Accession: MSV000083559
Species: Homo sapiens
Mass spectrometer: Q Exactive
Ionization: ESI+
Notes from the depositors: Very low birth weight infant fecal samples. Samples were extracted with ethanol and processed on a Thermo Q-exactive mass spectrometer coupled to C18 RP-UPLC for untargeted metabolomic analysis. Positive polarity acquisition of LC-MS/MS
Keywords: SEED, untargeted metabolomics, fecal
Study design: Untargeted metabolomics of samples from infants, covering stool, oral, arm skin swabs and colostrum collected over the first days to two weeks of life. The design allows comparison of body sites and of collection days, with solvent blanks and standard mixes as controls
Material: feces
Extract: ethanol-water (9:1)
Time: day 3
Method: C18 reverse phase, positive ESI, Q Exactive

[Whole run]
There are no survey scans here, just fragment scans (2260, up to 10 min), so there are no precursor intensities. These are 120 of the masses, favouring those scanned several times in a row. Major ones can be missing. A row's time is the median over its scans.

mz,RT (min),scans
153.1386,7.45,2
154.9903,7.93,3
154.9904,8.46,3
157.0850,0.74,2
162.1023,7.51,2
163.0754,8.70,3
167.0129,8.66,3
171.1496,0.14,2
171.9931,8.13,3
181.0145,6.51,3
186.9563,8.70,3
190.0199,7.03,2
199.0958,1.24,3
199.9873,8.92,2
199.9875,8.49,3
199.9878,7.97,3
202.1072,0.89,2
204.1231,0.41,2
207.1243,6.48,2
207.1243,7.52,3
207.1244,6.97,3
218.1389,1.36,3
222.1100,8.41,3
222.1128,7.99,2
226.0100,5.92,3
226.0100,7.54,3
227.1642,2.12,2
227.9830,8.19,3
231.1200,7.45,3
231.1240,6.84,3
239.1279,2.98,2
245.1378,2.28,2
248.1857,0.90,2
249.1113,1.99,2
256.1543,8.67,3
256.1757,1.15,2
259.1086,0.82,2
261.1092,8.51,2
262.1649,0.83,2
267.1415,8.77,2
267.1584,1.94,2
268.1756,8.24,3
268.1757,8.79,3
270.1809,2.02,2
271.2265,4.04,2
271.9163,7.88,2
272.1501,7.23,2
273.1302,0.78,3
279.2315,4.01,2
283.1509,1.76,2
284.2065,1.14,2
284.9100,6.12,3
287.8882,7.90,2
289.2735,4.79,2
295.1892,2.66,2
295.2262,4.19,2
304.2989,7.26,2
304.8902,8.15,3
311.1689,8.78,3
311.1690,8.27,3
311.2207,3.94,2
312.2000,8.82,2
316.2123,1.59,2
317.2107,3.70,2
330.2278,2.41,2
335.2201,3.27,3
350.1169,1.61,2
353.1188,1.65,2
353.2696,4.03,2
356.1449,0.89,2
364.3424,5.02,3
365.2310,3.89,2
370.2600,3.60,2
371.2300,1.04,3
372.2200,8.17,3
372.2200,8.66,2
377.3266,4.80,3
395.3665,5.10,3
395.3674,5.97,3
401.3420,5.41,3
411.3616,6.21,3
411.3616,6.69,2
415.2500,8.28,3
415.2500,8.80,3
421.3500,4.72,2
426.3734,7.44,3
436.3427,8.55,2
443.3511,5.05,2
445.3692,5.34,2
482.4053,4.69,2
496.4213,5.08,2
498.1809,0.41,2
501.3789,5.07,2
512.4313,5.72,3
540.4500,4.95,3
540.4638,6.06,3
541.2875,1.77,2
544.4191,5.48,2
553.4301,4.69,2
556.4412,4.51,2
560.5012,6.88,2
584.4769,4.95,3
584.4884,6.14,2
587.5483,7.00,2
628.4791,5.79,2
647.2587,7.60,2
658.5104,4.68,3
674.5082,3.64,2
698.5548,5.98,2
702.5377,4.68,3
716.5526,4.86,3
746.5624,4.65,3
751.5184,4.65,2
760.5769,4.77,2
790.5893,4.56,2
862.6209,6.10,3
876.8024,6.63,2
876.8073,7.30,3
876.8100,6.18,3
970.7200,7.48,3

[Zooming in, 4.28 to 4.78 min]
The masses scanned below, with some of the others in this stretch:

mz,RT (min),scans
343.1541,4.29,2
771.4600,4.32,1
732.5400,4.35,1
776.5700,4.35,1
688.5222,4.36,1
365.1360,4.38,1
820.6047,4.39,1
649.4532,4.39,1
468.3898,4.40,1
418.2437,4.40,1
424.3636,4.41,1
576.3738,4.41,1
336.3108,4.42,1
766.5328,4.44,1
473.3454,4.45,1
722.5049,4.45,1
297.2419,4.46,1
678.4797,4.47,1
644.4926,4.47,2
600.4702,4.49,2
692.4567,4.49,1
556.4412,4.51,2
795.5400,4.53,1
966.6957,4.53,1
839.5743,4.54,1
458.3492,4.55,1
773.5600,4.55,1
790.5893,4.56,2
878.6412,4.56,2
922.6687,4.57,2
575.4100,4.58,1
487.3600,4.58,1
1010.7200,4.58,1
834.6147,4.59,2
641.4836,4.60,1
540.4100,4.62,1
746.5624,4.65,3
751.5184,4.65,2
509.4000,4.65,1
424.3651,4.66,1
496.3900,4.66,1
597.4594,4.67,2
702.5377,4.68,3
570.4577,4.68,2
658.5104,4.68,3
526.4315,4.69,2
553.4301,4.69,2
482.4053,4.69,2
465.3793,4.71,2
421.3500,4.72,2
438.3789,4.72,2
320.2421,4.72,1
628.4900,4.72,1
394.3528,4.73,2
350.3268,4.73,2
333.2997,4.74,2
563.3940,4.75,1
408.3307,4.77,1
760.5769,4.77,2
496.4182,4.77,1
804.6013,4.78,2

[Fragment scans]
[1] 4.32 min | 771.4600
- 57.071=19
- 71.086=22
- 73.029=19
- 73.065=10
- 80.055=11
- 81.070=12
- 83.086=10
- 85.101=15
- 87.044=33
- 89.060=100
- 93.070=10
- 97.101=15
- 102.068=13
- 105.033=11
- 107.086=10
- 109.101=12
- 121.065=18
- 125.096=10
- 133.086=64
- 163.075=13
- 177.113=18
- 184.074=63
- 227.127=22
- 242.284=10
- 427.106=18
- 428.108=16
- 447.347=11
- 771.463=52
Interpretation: Fragments with one fitting formula: 109.101 C8H13+, 107.086 C8H11+, 97.101 C7H13+, 93.070 C7H9+, 89.060 C4H9O2+, 87.044 C4H7O2+, 85.101 C6H13+, 83.086 C6H11+, 81.070 C6H9+, 73.065 C4H9O+, 73.029 C3H5O2+, 71.086 C5H11+, 57.071 C4H9+. Often a marker: 89.060 (polyethylene glycol unit); isomers are possible. No confident formula. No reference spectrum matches.

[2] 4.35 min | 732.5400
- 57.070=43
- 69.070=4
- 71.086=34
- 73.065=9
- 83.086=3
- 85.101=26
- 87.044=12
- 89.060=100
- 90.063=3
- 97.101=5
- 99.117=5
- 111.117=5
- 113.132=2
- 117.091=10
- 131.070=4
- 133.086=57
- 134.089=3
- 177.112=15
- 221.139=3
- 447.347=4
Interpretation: Fragments with one fitting formula: 99.117 C7H15+, 89.060 C4H9O2+, 87.044 C4H7O2+, 85.101 C6H13+, 73.065 C4H9O+, 71.086 C5H11+, 57.070 C4H9+. Often a marker: 89.060 (polyethylene glycol unit); isomers are possible. No confident formula. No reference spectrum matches.

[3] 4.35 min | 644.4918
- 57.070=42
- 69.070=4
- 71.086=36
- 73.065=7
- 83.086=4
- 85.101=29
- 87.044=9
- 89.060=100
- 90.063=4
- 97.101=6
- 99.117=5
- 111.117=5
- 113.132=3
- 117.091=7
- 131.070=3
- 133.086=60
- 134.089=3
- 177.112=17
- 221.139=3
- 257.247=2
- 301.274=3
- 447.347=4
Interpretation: Tentatively CCCCCCCCCCCCOCCOCCOCCOCCOCCOCCOCCOCCOCCOCCO or a related isomer (C32H66O11, [M+NH4]+).
Annotated peaks:
  57.070 C4H9+
  69.070 C5H9+
  71.086 C5H11+
  73.065 C4H9O+
  85.101 C6H13+
  87.044 C4H7O2+
  89.060 C4H9O2+
  97.101 C7H13+
  99.117 C7H15+
  111.117 C8H15+
  117.091 C6H13O2+
  133.086 C6H13O3+
  177.112 C8H17O4+

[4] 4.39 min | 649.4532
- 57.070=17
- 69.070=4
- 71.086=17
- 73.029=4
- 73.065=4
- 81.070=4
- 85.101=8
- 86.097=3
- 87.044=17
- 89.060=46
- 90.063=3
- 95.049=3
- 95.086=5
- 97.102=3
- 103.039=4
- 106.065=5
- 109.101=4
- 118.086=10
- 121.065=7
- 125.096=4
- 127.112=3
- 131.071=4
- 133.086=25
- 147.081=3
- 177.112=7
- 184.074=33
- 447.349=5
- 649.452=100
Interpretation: Elutes with scan 3, and the two masses fit one molecule, C32H66O11, as [M+NH4]+ there and [M+Na]+ here. From this scan alone: Fragments with one fitting formula: 131.071 C6H11O3+, 121.065 C8H9O+, 118.086 C5H12NO2+, 109.101 C8H13+, 106.065 C7H8N+, 103.039 C4H7O3+, 97.102 C7H13+, 95.086 C7H11+, 89.060 C4H9O2+, 87.044 C4H7O2+, 86.097 C5H12N+, 85.101 C6H13+, 81.070 C6H9+, 73.065 C4H9O+, 73.029 C3H5O2+, 71.086 C5H11+, 69.070 C5H9+, 57.070 C4H9+. Often a marker: 89.060 (polyethylene glycol unit); isomers are possible. No confident formula. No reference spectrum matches.

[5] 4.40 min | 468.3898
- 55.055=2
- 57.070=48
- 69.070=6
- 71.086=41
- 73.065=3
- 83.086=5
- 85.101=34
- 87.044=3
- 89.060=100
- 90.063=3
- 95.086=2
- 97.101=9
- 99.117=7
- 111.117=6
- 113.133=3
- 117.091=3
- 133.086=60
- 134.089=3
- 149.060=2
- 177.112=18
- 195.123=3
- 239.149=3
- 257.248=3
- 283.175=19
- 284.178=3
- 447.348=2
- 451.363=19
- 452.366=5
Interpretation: Tentatively Hexaethylene glycol monododecyl ether, CCCCCCCCCCCCOCCOCCOCCOCCOCCOCCO or a related isomer (C24H50O7, [M+NH4]+). Likely class: Organooxygen compounds.
Annotated peaks:
  57.070 C4H9+
  69.070 C5H9+
  71.086 C5H11+
  83.086 C6H11+
  85.101 C6H13+
  97.101 C7H13+
  99.117 C7H15+
  111.117 C8H15+
  283.175 C12H27O7+
  451.363 C24H51O7+ (NH3 lost)

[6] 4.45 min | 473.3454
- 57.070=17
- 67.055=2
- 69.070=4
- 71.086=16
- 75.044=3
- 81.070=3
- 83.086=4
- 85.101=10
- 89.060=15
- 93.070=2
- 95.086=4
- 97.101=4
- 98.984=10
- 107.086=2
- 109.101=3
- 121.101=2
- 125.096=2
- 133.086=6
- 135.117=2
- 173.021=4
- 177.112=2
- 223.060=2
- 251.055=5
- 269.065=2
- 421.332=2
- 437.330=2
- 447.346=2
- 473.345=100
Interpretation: Appears at about the same time as scan 5, and the two masses fit one molecule, C24H50O7, as [M+NH4]+ there and [M+Na]+ here. So this ion is probably C24H50NaO7+.
Annotated peaks:
  57.070 C4H9+
  67.055 C5H7+
  69.070 C5H9+
  71.086 C5H11+
  75.044 C3H7O2+
  81.070 C6H9+
  83.086 C6H11+
  85.101 C6H13+
  93.070 C7H9+
  95.086 C7H11+
  97.101 C7H13+
  107.086 C8H11+
  109.101 C8H13+
  121.101 C9H13+
  125.096 C8H13O+
  135.117 C10H15+
  473.345 precursor

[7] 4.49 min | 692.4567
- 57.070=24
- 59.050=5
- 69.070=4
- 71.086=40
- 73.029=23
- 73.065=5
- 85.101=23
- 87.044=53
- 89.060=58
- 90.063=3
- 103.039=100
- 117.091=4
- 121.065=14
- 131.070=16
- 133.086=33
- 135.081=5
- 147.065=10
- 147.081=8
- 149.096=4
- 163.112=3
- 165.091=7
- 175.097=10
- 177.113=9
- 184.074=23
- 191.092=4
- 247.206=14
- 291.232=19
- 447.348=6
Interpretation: Tentatively CCCCCCCCCc1ccc(OCCOCCOCCOCCOCCOCCOCCOCCOCCOCC(=O)O)cc1 or a related isomer (C35H62O12, [M+NH4]+).
Possible structures for C35H62O12 [M+NH4]+ (probability):
  CCCCCCCCCc1ccc(OCCOCCOCCOCCOCCOCCOCCOCCOCCOCC(=O)O)cc1, p=42%
  CCC(C)CCC(CC)c1ccc(OCCOCCOCCOCCOCCOCCOCCOCCOCCOCC(=O)O)cc1, p=6%
  something else, p=52%
Annotated peaks:
  57.070 C4H9+
  59.050 C3H7O+
  71.086 C5H11+
  73.029 C3H5O2+
  73.065 C4H9O+
  85.101 C6H13+
  87.044 C4H7O2+
  89.060 C4H9O2+
  103.039 C4H7O3+
  121.065 C8H9O+
  131.070 C6H11O3+
  133.086 C6H13O3+
  135.081 C9H11O+
  147.065 C6H11O4+
  147.081 C10H11O+
  149.096 C10H13O+
  165.091 C10H13O2+
  175.097 C8H15O4+
  177.113 C8H17O4+
  191.092 C8H15O5+
  247.206 C17H27O+
  291.232 C19H31O2+

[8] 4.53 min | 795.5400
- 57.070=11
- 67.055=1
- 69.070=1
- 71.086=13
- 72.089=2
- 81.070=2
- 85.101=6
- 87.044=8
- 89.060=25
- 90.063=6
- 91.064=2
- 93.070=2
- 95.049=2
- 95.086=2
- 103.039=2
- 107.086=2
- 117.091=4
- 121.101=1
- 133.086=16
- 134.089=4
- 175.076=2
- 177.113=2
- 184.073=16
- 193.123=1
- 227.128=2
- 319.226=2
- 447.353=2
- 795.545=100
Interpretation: Fragments with one fitting formula: 121.101 C9H13+, 117.091 C6H13O2+, 107.086 C8H11+, 103.039 C4H7O3+, 95.086 C7H11+, 93.070 C7H9+, 89.060 C4H9O2+, 87.044 C4H7O2+, 85.101 C6H13+, 81.070 C6H9+, 71.086 C5H11+, 69.070 C5H9+, 67.055 C5H7+, 57.070 C4H9+. Often a marker: 89.060 (polyethylene glycol unit); isomers are possible. No confident formula. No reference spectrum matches.

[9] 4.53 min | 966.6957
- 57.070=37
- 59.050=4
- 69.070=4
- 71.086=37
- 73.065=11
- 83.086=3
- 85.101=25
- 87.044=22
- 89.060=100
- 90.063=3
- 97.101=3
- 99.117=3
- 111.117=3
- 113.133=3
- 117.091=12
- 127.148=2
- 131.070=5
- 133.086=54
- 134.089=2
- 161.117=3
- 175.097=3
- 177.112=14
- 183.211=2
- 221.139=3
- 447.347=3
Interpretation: Tentatively CCCCCCCCCCCCCOCCOCCOCCOCCOCCOCCOCCOCCOCCOCCOCCOCCOCCOCCOCCOCCOCCO or a related isomer (C47H96O18, [M+NH4]+).
Possible structures for C47H96O18 [M+NH4]+ (probability):
  CCCCCCCCCCCCCOCCOCCOCCOCCOCCOCCOCCOCCOCCOCCOCCOCCOCCOCCOCCOCCOCCO, p=28%
  CC(C)CCCCCCCCCCOCCOCCOCCOCCOCCOCCOCCOCCOCCOCCOCCOCCOCCOCCOCCOCCOCCO, p=15%
  something else, p=57%
Annotated peaks:
  57.070 C4H9+
  59.050 C3H7O+
  69.070 C5H9+
  71.086 C5H11+
  73.065 C4H9O+
  85.101 C6H13+
  87.044 C4H7O2+
  89.060 C4H9O2+
  117.091 C6H13O2+
  131.070 C6H11O3+
  133.086 C6H13O3+
  177.112 C8H17O4+

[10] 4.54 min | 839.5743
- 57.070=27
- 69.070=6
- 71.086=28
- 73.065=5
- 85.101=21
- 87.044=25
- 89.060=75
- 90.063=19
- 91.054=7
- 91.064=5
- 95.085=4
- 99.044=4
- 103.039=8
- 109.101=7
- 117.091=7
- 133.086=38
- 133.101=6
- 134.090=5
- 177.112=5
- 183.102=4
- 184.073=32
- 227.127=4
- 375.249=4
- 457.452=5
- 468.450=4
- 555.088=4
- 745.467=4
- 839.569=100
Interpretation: Fragments with one fitting formula: 133.101 C10H13+, 109.101 C8H13+, 103.039 C4H7O3+, 95.085 C7H11+, 91.054 C7H7+, 89.060 C4H9O2+, 87.044 C4H7O2+, 85.101 C6H13+, 73.065 C4H9O+, 71.086 C5H11+, 69.070 C5H9+, 57.070 C4H9+. Often a marker: 89.060 (polyethylene glycol unit); isomers are possible. No confident formula. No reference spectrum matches.

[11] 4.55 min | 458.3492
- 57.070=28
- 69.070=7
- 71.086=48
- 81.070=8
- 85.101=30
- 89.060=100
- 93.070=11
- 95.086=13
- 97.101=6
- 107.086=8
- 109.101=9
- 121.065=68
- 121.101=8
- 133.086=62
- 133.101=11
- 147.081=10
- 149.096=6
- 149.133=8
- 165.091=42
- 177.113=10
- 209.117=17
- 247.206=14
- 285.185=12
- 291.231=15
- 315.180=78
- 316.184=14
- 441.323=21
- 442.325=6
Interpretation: C25H48NO6+; most likely C25H44O6 as [M+NH4]+. No structure assigned. Likely class: Benzene and substituted derivatives.
Possible structures for C25H44O6 [M+NH4]+ (probability):
  CCCCCCC(C)(C)c1ccc(OCCOCCOCCOCCOCCO)cc1, p=28%
  CCCCCCCCCc1ccc(OCCOCCOCCOCCOCCO)cc1, p=14%
  something else, p=58%
Annotated peaks:
  57.070 C4H9+
  69.070 C5H9+
  71.086 C5H11+
  81.070 C6H9+
  85.101 C6H13+
  93.070 C7H9+
  95.086 C7H11+
  97.101 C7H13+
  107.086 C8H11+
  109.101 C8H13+
  121.065 C8H9O+
  121.101 C9H13+
  133.101 C10H13+
  147.081 C10H11O+
  149.096 C10H13O+
  149.133 C11H17+
  165.091 C10H13O2+
  209.117 C12H17O3+
  247.206 C17H27O+
  315.180 C16H27O6+
  441.323 C25H45O6+ (NH3 lost)

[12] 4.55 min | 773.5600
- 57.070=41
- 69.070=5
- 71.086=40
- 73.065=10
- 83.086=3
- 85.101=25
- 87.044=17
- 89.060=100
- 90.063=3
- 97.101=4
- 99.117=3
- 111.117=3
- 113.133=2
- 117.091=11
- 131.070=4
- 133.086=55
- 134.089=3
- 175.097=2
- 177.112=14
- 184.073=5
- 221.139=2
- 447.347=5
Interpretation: C39H81O14+; most likely C39H80O14 as [M+H]+. No structure assigned. Likely class: Organooxygen compounds.
Possible structures for C39H80O14 [M+H]+ (probability):
  CCCCCCCCCCCCCOCCOCCOCCOCCOCCOCCOCCOCCOCCOCCOCCOCCOCCO, p=29%
  CC(C)CCCCCCCCCCOCCOCCOCCOCCOCCOCCOCCOCCOCCOCCOCCOCCOCCO, p=4%
  something else, p=67%
Annotated peaks:
  57.070 C4H9+
  69.070 C5H9+
  71.086 C5H11+
  73.065 C4H9O+
  85.101 C6H13+
  87.044 C4H7O2+
  89.060 C4H9O2+
  117.091 C6H13O2+
  131.070 C6H11O3+
  133.086 C6H13O3+
  177.112 C8H17O4+

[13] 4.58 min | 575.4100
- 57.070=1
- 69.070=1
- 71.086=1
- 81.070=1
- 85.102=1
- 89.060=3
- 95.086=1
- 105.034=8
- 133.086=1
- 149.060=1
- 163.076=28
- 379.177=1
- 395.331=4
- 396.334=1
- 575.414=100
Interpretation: Tentatively CCCCCCCCCCCCCOCCOCCOCCOCCOCCOCCOCCOCCO or a related isomer (C29H60O9, [M+Na]+). Likely class: Organooxygen compounds. This ion alone may not settle the call.
Annotated peaks:
  57.070 C4H9+
  71.086 C5H11+
  89.060 C4H9O2+
  105.034 C7H5O+
  133.086 C6H13O3+
  163.076 C10H11O2+
  575.414 precursor

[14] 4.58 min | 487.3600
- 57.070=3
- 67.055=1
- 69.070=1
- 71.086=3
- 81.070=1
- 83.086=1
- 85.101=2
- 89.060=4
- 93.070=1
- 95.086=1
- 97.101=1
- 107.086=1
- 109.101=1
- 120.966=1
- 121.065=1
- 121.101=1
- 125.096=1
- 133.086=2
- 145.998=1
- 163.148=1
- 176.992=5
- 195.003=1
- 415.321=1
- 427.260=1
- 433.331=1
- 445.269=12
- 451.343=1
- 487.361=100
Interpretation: Best ion formula, uncertain: C25H52NaO7+. This ion alone may not settle the call.

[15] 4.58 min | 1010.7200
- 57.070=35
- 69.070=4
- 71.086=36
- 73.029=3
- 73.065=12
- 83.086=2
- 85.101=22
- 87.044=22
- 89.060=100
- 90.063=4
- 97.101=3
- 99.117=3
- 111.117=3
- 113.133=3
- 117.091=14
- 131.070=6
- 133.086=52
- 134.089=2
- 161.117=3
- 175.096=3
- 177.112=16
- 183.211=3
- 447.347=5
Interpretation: C49H104NO19+; most likely C49H100O19 as [M+NH4]+. No structure assigned.
Possible structures for C49H100O19 [M+NH4]+ (probability):
  CCCCCCCCCCCCCOCCOCCOCCOCCOCCOCCOCCOCCOCCOCCOCCOCCOCCOCCOCCOCCOCCOCCO, p=18%
  CC(C)CCCCCCCCCCOCCOCCOCCOCCOCCOCCOCCOCCOCCOCCOCCOCCOCCOCCOCCOCCOCCOCCO, p=5%
  something else, p=77%
Annotated peaks:
  57.070 C4H9+
  69.070 C5H9+
  71.086 C5H11+
  73.065 C4H9O+
  85.101 C6H13+
  87.044 C4H7O2+
  89.060 C4H9O2+
  117.091 C6H13O2+
  131.070 C6H11O3+
  133.086 C6H13O3+
  177.112 C8H17O4+
  447.347 C28H47O4+

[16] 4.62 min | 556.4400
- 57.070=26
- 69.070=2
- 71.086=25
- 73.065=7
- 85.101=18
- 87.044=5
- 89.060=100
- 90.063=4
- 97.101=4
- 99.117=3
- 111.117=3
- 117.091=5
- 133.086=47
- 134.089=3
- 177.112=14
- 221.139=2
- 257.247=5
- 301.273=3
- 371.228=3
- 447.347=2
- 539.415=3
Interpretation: [M+NH4]+ of C28H58O9; probably Octaethylene glycol monododecyl ether, CCCCCCCCCCCCOCCOCCOCCOCCOCCOCCOCCOCCO or a near isomer.
Annotated peaks:
  57.070 C4H9+
  71.086 C5H11+
  73.065 C4H9O+
  85.101 C6H13+
  87.044 C4H7O2+
  89.060 C4H9O2+
  117.091 C6H13O2+
  133.086 C6H13O3+
  177.112 C8H17O4+
  257.247 C16H33O2+

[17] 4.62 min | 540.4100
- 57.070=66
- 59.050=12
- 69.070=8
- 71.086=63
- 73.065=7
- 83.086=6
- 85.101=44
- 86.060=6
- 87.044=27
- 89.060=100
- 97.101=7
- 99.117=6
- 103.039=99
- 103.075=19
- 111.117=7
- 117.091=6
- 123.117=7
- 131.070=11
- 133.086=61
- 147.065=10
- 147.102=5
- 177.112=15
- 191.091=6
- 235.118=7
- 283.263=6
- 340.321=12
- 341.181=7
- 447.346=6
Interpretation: Tentatively CCCCCCCCCCCCCOCCOCCOCCOCCOCCOCCOCC(=O)O or a related isomer (C27H54O9, [M+NH4]+). Likely class: Carboxylic acids and derivatives.
Annotated peaks:
  57.070 C4H9+
  59.050 C3H7O+
  69.070 C5H9+
  71.086 C5H11+
  73.065 C4H9O+
  83.086 C6H11+
  85.101 C6H13+
  87.044 C4H7O2+
  89.060 C4H9O2+
  97.101 C7H13+
  99.117 C7H15+
  103.039 C4H7O3+
  103.075 C5H11O2+
  111.117 C8H15+
  117.091 C6H13O2+
  123.117 C9H15+
  131.070 C6H11O3+
  133.086 C6H13O3+
  147.065 C6H11O4+
  147.102 C7H15O3+
  177.112 C8H17O4+
  191.091 C8H15O5+
  235.118 C10H19O6+
  283.263 C18H35O2+
  341.181 C14H29O9+

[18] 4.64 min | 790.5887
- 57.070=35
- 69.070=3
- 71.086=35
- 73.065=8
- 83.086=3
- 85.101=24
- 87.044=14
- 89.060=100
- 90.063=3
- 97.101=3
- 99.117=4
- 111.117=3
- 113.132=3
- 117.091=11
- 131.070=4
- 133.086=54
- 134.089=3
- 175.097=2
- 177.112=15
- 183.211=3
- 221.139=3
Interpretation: Comes out with scan 12, and the two masses fit one molecule, C39H80O14, as [M+H]+ there and [M+NH4]+ here. That would make the ion C39H84NO14+.
Possible structures for C39H80O14 [M+NH4]+ (probability):
  CCCCCCCCCCCCCOCCOCCOCCOCCOCCOCCOCCOCCOCCOCCOCCOCCOCCO, p=26%
  CC(C)CCCCCCCCCCOCCOCCOCCOCCOCCOCCOCCOCCOCCOCCOCCOCCOCCO, p=5%
  something else, p=69%
Annotated peaks:
  57.070 C4H9+
  71.086 C5H11+
  73.065 C4H9O+
  85.101 C6H13+
  87.044 C4H7O2+
  89.060 C4H9O2+
  117.091 C6H13O2+
  133.086 C6H13O3+
  177.112 C8H17O4+

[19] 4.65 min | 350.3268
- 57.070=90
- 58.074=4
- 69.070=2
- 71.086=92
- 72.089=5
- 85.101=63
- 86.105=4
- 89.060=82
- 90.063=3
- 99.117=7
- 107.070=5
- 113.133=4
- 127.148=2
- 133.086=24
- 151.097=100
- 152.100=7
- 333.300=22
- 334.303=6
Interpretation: Tentatively 2-[2-(2-tridecoxyethoxy)ethoxy]ethanol, CCCCCCCCCCCCCOCCOCCOCCO or a related isomer (C19H40O4, [M+NH4]+). Likely class: Organooxygen compounds.
Annotated peaks:
  57.070 C4H9+
  71.086 C5H11+
  85.101 C6H13+
  99.117 C7H15+
  107.070 C4H11O3+
  113.133 C8H17+
  151.097 C6H15O4+
  333.300 C19H41O4+ (NH3 lost)

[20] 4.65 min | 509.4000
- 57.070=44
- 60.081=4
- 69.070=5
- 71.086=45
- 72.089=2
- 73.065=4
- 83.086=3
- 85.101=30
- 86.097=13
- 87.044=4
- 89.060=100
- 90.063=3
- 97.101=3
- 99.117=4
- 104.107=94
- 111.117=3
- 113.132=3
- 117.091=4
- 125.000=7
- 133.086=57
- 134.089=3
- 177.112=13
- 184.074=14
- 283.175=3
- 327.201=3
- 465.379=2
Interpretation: Fragments with one fitting formula: 104.107 C5H14NO+, 89.060 C4H9O2+, 86.097 C5H12N+, 85.101 C6H13+, 71.086 C5H11+, 69.070 C5H9+, 57.070 C4H9+. Often a marker: 104.107 (choline), 89.060 (polyethylene glycol unit); isomers are possible. No confident formula. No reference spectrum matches.

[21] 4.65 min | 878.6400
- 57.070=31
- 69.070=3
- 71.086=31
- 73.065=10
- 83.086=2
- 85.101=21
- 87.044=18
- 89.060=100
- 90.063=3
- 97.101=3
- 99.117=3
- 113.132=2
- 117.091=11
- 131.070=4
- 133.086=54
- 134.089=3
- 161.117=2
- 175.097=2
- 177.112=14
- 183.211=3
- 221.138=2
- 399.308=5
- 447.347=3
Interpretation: Tentatively CCCCCCCCCCCCCOCCOCCOCCOCCOCCOCCOCCOCCOCCOCCOCCOCCOCCOCCOCCO or a related isomer (C43H88O16, [M+NH4]+). Likely class: Organooxygen compounds.
Possible structures for C43H88O16 [M+NH4]+ (probability):
  CCCCCCCCCCCCCOCCOCCOCCOCCOCCOCCOCCOCCOCCOCCOCCOCCOCCOCCOCCO, p=28%
  CC(C)CCCCCCCCCCOCCOCCOCCOCCOCCOCCOCCOCCOCCOCCOCCOCCOCCOCCOCCO, p=7%
  something else, p=65%
Annotated peaks:
  57.070 C4H9+
  71.086 C5H11+
  73.065 C4H9O+
  85.101 C6H13+
  87.044 C4H7O2+
  89.060 C4H9O2+
  117.091 C6H13O2+
  131.070 C6H11O3+
  133.086 C6H13O3+
  177.112 C8H17O4+
  399.308 C23H43O5+

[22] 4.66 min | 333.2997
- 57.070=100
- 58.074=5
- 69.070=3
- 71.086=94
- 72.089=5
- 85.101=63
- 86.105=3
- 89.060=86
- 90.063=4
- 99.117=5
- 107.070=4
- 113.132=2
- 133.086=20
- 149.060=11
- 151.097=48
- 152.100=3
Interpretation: Appears at about the same time as scan 19, and the two masses fit one molecule, C19H40O4, as [M+NH4]+ there and [M+H]+ here. Tentatively 2-[2-(2-tridecoxyethoxy)ethoxy]ethanol, CCCCCCCCCCCCCOCCOCCOCCO or a related isomer (C19H40O4, [M+H]+).
Annotated peaks:
  57.070 C4H9+
  71.086 C5H11+
  85.101 C6H13+
  99.117 C7H15+
  107.070 C4H11O3+
  151.097 C6H15O4+

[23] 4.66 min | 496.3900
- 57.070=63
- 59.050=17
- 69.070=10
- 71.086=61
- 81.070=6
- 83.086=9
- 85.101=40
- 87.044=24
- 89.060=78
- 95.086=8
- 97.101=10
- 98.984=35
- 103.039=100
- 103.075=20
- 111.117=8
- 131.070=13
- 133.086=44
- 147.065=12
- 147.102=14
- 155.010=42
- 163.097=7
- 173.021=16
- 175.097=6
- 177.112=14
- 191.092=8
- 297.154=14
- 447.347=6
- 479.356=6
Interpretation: Fragments with one fitting formula: 111.117 C8H15+, 103.039 C4H7O3+, 97.101 C7H13+, 95.086 C7H11+, 89.060 C4H9O2+, 87.044 C4H7O2+, 85.101 C6H13+, 83.086 C6H11+, 81.070 C6H9+, 71.086 C5H11+, 69.070 C5H9+, 59.050 C3H7O+, 57.070 C4H9+. Often a marker: 89.060 (polyethylene glycol unit); isomers are possible. No confident formula. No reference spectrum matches.

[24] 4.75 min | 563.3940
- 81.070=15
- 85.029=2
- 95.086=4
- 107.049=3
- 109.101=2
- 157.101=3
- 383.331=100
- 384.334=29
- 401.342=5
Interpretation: Best ion formula, uncertain: C33H55O7+.
Annotated peaks:
  81.070 C6H9+
  95.086 C7H11+
  383.331 C27H43O+
  401.342 C27H45O2+

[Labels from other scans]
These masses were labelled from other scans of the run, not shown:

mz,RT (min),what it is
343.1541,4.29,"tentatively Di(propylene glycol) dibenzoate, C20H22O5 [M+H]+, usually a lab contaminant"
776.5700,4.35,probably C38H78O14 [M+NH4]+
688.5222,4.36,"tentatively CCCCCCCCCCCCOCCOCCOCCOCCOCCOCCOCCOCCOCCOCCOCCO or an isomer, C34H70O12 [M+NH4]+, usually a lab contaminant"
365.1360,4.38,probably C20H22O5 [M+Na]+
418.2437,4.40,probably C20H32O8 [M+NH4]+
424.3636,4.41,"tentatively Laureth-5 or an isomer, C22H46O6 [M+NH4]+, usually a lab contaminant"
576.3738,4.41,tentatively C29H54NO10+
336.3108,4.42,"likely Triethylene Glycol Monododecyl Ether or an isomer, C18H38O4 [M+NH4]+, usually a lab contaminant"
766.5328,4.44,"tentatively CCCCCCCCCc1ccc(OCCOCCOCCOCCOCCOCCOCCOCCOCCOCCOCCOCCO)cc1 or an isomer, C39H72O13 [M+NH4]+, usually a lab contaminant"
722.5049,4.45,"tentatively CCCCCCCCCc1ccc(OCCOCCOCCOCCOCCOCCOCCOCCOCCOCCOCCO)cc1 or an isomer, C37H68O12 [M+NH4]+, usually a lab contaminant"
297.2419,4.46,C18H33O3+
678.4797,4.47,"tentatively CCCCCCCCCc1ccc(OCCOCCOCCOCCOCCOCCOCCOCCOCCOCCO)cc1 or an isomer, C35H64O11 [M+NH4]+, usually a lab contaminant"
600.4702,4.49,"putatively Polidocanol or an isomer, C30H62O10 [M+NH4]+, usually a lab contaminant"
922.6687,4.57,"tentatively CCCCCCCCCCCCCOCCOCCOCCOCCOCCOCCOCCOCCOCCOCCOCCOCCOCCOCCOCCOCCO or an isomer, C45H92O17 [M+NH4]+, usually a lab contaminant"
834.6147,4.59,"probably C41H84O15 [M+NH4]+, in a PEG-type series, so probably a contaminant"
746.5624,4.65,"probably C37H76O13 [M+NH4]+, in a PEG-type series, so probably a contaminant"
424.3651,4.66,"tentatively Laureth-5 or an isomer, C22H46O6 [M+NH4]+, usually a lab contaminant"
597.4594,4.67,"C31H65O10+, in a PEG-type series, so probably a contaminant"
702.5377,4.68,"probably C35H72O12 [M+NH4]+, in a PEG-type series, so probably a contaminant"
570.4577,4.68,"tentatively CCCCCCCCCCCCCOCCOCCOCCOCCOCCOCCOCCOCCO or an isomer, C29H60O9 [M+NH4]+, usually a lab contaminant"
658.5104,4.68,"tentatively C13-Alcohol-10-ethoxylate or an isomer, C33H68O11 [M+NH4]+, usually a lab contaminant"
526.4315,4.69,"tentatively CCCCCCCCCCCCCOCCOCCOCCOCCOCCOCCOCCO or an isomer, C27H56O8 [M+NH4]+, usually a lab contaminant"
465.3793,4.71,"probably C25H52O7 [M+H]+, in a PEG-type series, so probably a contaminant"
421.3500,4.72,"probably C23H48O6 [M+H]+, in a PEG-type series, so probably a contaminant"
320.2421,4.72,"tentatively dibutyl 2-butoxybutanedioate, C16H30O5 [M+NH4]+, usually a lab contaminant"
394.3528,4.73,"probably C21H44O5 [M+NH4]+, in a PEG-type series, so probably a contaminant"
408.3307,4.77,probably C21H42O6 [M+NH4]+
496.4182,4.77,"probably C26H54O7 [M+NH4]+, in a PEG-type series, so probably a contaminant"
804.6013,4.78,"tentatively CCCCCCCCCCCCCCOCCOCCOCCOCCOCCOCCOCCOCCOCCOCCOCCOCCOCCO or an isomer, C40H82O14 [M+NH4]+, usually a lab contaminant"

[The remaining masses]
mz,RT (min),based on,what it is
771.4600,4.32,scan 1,unknown
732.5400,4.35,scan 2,unknown
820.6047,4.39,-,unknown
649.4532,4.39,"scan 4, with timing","probably [M+Na]+ of the molecule that gives 644.4926 (tentatively CCCCCCCCCCCCOCCOCCOCCOCCOCCOCCOCCOCCOCCOCCO or an isomer), usually a lab contaminant"
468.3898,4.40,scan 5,"tentatively Hexaethylene glycol monododecyl ether or an isomer, C24H50O7 [M+NH4]+, usually a lab contaminant"
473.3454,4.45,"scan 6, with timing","probably [M+Na]+ of the molecule that gives 468.3898 (tentatively Hexaethylene glycol monododecyl ether or an isomer), usually a lab contaminant"
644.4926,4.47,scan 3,"tentatively CCCCCCCCCCCCOCCOCCOCCOCCOCCOCCOCCOCCOCCOCCO or an isomer, C32H66O11 [M+NH4]+, usually a lab contaminant"
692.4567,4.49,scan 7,"tentatively CCCCCCCCCc1ccc(OCCOCCOCCOCCOCCOCCOCCOCCOCCOCC(=O)O)cc1 or an isomer, C35H62O12 [M+NH4]+, usually a lab contaminant"
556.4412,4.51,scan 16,"likely Octaethylene glycol monododecyl ether or an isomer, C28H58O9 [M+NH4]+, usually a lab contaminant"
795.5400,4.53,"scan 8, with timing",probably [M+Na]+ of the molecule that gives 773.5600 (C39H80O14)
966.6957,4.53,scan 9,"tentatively CCCCCCCCCCCCCOCCOCCOCCOCCOCCOCCOCCOCCOCCOCCOCCOCCOCCOCCOCCOCCOCCO or an isomer, C47H96O18 [M+NH4]+, usually a lab contaminant"
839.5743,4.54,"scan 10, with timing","probably [M+Na]+ of the molecule that gives 834.6147 (C41H84O15), in a PEG-type series, so probably a contaminant"
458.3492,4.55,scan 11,probably C25H44O6 [M+NH4]+
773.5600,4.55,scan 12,probably C39H80O14 [M+H]+
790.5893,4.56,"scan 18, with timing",probably [M+NH4]+ of the molecule that gives 773.5600 (C39H80O14)
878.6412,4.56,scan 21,"tentatively CCCCCCCCCCCCCOCCOCCOCCOCCOCCOCCOCCOCCOCCOCCOCCOCCOCCOCCOCCO or an isomer, C43H88O16 [M+NH4]+, usually a lab contaminant"
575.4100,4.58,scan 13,"tentatively CCCCCCCCCCCCCOCCOCCOCCOCCOCCOCCOCCOCCO or an isomer, C29H60O9 [M+Na]+, usually a lab contaminant"
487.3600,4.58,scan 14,tentatively C25H52NaO7+
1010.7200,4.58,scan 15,"probably C49H100O19 [M+NH4]+, in a PEG-type series, so probably a contaminant"
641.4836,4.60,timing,"probably [M+H]+ of the molecule that gives 658.5104 (tentatively C13-Alcohol-10-ethoxylate or an isomer), usually a lab contaminant"
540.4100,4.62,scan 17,"tentatively CCCCCCCCCCCCCOCCOCCOCCOCCOCCOCCOCC(=O)O or an isomer, C27H54O9 [M+NH4]+, usually a lab contaminant"
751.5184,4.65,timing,"probably [M+Na]+ of the molecule that gives 746.5624 (C37H76O13), in a PEG-type series, so probably a contaminant"
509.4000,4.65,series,"likely an ethoxylated polymer, in a series with steps of C2H4O"
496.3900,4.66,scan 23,unknown
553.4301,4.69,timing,"probably [M+H]+ of the molecule that gives 570.4577 (tentatively CCCCCCCCCCCCCOCCOCCOCCOCCOCCOCCOCCOCCO or an isomer), usually a lab contaminant"
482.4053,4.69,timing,"probably [M+NH4]+ of the molecule that gives 465.3793 (C25H52O7), in a PEG-type series, so probably a contaminant"
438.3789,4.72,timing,"probably [M+NH4]+ of the molecule that gives 421.3500 (C23H48O6), in a PEG-type series, so probably a contaminant"
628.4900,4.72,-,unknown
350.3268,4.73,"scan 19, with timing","probably [M+NH4]+ of the molecule that gives 333.2997 (tentatively 2-[2-(2-tridecoxyethoxy)ethoxy]ethanol or an isomer), usually a lab contaminant"
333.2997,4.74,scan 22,"tentatively 2-[2-(2-tridecoxyethoxy)ethoxy]ethanol or an isomer, C19H40O4 [M+H]+, usually a lab contaminant"
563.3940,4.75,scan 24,tentatively C33H55O7+
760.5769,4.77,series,"likely an ethoxylated polymer, in a series with steps of C2H4O"

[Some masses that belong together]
- At 4.40 min, 2 masses probably come from one molecule, tentatively Hexaethylene glycol monododecyl ether or an isomer (C24H50O7), usually a lab contaminant: 468.3898 [M+NH4]+ and 473.3454 [M+Na]+.
- At 4.47 min, 2 masses probably come from one molecule, tentatively CCCCCCCCCCCCOCCOCCOCCOCCOCCOCCOCCOCCOCCOCCO or an isomer (C32H66O11), usually a lab contaminant: 644.4926 [M+NH4]+ and 649.4532 [M+Na]+.
- At 4.55 min, 3 masses probably come from one molecule, C39H80O14: 773.5600 [M+H]+, 795.5400 [M+Na]+ and 790.5893 [M+NH4]+.
- At 4.59 min, 2 masses probably come from one molecule, C41H84O15, in a PEG-type series, so probably a contaminant: 834.6147 [M+NH4]+ and 839.5743 [M+Na]+.
- At 4.65 min, 2 masses probably come from one molecule, C37H76O13, in a PEG-type series, so probably a contaminant: 746.5624 [M+NH4]+ and 751.5184 [M+Na]+.
- At 4.68 min, 2 masses probably come from one molecule, tentatively CCCCCCCCCCCCCOCCOCCOCCOCCOCCOCCOCCOCCO or an isomer (C29H60O9), usually a lab contaminant: 570.4577 [M+NH4]+ and 553.4301 [M+H]+.
- At 4.68 min, 2 masses probably come from one molecule, tentatively C13-Alcohol-10-ethoxylate or an isomer (C33H68O11), usually a lab contaminant: 658.5104 [M+NH4]+ and 641.4836 [M+H]+.
- At 4.71 min, 2 masses probably come from one molecule, C25H52O7, in a PEG-type series, so probably a contaminant: 465.3793 [M+H]+ and 482.4053 [M+NH4]+.
- At 4.72 min, 2 masses probably come from one molecule, C23H48O6, in a PEG-type series, so probably a contaminant: 421.3500 [M+H]+ and 438.3789 [M+NH4]+.
- At 4.74 min, 2 masses probably come from one molecule, tentatively 2-[2-(2-tridecoxyethoxy)ethoxy]ethanol or an isomer (C19H40O4), usually a lab contaminant: 333.2997 [M+H]+ and 350.3268 [M+NH4]+.